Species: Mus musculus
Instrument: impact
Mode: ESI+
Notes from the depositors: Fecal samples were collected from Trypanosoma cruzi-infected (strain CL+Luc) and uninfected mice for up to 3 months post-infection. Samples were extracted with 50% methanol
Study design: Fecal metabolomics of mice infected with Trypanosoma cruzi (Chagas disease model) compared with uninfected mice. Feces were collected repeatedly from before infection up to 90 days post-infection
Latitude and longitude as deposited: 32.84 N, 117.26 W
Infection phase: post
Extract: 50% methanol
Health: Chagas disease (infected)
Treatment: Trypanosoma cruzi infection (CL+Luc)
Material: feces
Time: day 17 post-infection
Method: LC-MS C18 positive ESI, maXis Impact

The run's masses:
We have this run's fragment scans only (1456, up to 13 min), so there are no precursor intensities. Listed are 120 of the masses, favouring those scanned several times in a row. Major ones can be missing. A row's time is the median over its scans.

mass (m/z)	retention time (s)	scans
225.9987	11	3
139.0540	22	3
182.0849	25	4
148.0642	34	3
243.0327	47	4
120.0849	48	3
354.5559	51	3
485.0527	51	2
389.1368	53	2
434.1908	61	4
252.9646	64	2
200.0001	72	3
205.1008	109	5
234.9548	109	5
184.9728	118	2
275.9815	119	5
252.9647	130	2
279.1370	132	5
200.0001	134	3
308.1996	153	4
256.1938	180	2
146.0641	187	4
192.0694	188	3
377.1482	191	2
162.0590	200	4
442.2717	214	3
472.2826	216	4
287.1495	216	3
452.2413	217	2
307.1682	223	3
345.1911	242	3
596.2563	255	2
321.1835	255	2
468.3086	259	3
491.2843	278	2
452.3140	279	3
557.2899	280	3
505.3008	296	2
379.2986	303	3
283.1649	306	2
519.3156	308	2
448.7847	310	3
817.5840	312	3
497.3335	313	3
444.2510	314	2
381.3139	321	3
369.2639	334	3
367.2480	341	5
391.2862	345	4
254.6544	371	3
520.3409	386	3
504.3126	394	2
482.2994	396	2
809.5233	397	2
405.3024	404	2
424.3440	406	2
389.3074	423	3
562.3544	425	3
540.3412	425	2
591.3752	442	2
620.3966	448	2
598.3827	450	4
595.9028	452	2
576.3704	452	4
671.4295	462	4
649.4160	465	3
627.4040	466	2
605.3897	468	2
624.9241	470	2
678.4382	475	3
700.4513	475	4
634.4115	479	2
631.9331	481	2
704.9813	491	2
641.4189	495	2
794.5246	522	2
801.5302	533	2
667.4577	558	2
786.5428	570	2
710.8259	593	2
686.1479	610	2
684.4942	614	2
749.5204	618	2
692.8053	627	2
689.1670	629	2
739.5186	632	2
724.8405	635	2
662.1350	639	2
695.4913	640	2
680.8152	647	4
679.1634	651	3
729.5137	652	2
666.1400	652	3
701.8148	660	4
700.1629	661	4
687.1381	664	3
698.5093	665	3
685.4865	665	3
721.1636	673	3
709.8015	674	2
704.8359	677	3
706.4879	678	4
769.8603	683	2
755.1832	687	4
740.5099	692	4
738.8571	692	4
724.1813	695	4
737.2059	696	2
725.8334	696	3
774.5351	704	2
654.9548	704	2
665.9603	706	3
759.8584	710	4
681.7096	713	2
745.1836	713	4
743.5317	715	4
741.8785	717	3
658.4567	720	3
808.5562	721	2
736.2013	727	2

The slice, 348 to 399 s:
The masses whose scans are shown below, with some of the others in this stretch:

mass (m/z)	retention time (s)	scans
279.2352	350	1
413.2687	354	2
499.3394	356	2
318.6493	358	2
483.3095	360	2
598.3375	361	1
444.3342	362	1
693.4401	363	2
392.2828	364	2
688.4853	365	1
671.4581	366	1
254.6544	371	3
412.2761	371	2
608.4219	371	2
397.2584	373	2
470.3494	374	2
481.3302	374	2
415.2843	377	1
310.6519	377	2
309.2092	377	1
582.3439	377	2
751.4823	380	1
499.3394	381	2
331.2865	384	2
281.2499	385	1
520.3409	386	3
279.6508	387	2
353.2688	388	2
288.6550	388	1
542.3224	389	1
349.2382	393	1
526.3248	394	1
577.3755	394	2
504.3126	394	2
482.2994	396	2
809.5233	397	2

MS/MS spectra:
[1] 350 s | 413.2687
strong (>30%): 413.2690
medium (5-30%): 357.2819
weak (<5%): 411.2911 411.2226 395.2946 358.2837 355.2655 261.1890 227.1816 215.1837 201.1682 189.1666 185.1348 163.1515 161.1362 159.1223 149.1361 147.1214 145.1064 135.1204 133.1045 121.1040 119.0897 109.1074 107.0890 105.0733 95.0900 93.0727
Likely formula C24H38O4 ([M+Na]+, ion C24H38NaO4+).

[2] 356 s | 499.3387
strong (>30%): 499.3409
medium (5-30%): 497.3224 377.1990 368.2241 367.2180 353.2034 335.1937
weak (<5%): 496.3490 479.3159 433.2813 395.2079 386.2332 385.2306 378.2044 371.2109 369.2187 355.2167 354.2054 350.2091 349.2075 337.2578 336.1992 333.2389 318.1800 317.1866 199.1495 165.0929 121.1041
Ion formula probably C29H48NaO5+. A better scan would help confirm this.

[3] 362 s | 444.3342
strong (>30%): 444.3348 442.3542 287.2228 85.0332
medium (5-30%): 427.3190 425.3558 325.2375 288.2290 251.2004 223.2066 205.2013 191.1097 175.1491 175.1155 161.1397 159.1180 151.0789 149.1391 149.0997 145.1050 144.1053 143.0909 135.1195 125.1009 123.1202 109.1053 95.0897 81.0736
Ion formula probably C24H46NO6+. Some main peaks are unassigned, so the spectrum may be mixed.

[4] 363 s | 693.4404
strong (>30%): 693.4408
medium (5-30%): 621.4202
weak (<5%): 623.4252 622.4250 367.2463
Ion formula probably C33H66NaO13+. Another ion of the same compound would help confirm this. Confidence 0.70.

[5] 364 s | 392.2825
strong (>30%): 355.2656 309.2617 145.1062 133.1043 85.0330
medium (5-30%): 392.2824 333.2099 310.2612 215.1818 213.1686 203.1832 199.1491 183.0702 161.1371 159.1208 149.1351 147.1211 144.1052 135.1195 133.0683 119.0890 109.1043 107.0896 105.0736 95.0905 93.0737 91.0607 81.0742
Ion formula probably C23H38NO4+. A better scan would help confirm this. Some main peaks are unassigned, so the spectrum may be mixed.

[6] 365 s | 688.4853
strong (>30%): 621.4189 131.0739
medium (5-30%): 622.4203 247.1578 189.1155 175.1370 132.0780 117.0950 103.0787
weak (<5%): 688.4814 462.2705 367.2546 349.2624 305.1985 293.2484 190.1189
Ion formula C33H70NO13+; adduct and structure open. A better scan would help confirm this. Confidence 0.92.

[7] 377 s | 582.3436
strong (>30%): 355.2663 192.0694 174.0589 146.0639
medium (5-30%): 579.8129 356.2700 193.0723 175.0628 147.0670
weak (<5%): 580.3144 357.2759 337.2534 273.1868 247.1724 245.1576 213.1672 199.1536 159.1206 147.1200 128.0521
Ion formula C34H48NO7+; adduct and structure open. A better scan would help confirm this. Some main peaks are unassigned, so the spectrum may be mixed.

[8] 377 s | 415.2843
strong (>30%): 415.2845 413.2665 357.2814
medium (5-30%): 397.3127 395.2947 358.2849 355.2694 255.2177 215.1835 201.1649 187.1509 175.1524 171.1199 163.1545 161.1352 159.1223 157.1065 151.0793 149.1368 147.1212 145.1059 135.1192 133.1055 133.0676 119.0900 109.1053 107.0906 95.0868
Ion formula C24H40NaO4+; adduct and structure open. A better scan would help confirm this.

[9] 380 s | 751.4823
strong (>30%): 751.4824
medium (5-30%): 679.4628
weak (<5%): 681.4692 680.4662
Ion formula probably C36H72NaO14+. Another ion of the same compound would help confirm this. Confidence 0.74.

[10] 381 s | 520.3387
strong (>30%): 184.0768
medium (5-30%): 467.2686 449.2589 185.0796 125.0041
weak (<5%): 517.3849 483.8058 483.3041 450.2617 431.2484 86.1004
Likely formula C26H50NO7P ([M+H]+, ion C26H51NO7P+). Confidence 0.91.
Peaks:
m/z 184.0768 C12H10NO+

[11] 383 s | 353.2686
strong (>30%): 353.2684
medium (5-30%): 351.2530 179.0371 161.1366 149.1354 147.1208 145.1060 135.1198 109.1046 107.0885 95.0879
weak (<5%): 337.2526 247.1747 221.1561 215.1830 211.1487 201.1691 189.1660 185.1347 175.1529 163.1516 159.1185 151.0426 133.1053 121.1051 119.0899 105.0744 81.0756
Ion formula C19H38NaO4+; adduct and structure open. Another ion of the same compound would help confirm this.

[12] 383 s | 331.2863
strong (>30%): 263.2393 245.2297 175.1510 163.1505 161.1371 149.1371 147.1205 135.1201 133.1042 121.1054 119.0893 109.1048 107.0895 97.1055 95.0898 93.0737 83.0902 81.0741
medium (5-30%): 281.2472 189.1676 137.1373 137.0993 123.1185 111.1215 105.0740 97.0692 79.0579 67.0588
Likely formula C19H38O4 ([M+H]+, ion C19H39O4+). Some main peaks are unassigned, so the spectrum may be mixed.

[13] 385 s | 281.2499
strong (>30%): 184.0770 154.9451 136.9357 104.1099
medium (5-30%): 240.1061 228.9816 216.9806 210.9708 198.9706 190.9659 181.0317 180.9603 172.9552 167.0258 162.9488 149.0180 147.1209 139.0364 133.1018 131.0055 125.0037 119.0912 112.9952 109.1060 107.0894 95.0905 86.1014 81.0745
No confident formula. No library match.

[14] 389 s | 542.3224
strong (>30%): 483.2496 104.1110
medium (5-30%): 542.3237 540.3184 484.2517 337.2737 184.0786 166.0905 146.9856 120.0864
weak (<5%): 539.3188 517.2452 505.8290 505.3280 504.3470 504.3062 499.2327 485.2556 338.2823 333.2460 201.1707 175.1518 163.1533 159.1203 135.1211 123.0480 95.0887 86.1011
Comes out with scan 10, and together they fit one molecule, C26H50NO7P, as [M+H]+ there and [M+Na]+ here. Tentatively the lipid LPC 18:2 (C26H50NO7P, [M+Na]+). A better scan would help confirm this. Confidence 0.67.
Peaks:
m/z 542.3237 precursor
m/z 505.3280 C26H50O7P+ (loss of NNa)
m/z 483.2496 C23H41NaO7P+ (loss of C3H9N)
m/z 146.9856 C4H4O4P+

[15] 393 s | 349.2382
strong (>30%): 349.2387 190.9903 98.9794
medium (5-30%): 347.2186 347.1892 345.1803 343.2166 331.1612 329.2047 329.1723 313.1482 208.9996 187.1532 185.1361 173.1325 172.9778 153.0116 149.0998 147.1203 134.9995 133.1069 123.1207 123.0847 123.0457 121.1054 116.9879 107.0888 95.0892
Ion formula probably C21H33O4+. This spectrum alone may not be enough to confirm it. Some main peaks are unassigned, so the spectrum may be mixed.

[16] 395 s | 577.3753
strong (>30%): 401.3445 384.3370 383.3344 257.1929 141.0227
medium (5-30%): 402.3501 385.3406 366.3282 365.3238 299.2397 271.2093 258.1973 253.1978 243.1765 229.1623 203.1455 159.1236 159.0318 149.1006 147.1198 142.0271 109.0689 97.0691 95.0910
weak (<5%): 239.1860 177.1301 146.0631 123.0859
Likely formula C33H52O8 ([M+H]+, ion C33H53O8+). Confidence 0.87.
Peaks:
m/z 401.3445 C27H45O2+
m/z 383.3344 C27H43O+
m/z 365.3238 C27H41+
m/z 299.2397 C21H31O+
m/z 271.2093 C19H27O+
m/z 257.1929 C18H25O+
m/z 253.1978 C19H25+
m/z 243.1765 C17H23O+
m/z 203.1455 C14H19O+

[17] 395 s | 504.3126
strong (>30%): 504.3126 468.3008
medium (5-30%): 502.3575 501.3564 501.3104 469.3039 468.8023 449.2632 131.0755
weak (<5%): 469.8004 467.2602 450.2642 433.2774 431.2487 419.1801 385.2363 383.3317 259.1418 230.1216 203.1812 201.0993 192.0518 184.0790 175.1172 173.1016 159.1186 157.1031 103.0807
Ion formula probably C25H47NO7P+. Possibly formed in the source.

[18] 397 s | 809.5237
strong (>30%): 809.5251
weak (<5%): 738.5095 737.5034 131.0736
Ion formula probably C39H78NaO15+. Another ion of the same compound would help confirm this. Confidence 0.69.

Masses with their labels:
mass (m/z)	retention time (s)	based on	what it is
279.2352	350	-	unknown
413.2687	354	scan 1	probably C24H38O4 [M+Na]+
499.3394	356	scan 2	tentatively C29H48NaO5+
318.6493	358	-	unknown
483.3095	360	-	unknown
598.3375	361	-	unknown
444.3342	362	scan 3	tentatively C24H46NO6+ (the spectrum may be mixed)
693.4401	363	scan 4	tentatively C33H66NaO13+
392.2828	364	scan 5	tentatively C23H38NO4+ (the spectrum may be mixed)
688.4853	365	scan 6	probably C33H70NO13+
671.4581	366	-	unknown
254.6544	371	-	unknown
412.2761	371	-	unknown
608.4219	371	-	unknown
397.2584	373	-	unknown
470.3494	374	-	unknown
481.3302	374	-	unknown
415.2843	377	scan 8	probably C24H40NaO4+
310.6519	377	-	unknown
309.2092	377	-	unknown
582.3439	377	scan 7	probably C34H48NO7+ (the spectrum may be mixed)
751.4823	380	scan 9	tentatively C36H72NaO14+
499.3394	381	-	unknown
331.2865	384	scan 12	probably C19H38O4 [M+H]+ (the spectrum may be mixed)
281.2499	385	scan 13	unknown
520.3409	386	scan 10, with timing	probably [M+H]+ of the molecule that gives 542.3224 (tentatively LPC 18:2)
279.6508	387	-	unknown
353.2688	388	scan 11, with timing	probably [M+Na]+ of the molecule that gives 331.2865 (C19H38O4)
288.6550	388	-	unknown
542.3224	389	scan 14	tentatively LPC 18:2, C26H50NO7P [M+Na]+
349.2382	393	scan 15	tentatively C21H33O4+ (the spectrum may be mixed)
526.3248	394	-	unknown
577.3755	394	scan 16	probably C33H52O8 [M+H]+
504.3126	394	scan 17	tentatively C25H47NO7P+
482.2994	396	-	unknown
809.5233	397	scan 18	tentatively C39H78NaO15+

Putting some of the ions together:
- At 384 s, 2 masses probably come from one molecule, C19H38O4: 331.2865 [M+H]+ and 353.2688 [M+Na]+.
- At 389 s, 2 masses probably come from one molecule, tentatively LPC 18:2 (C26H50NO7P): 542.3224 [M+Na]+ and 520.3409 [M+H]+.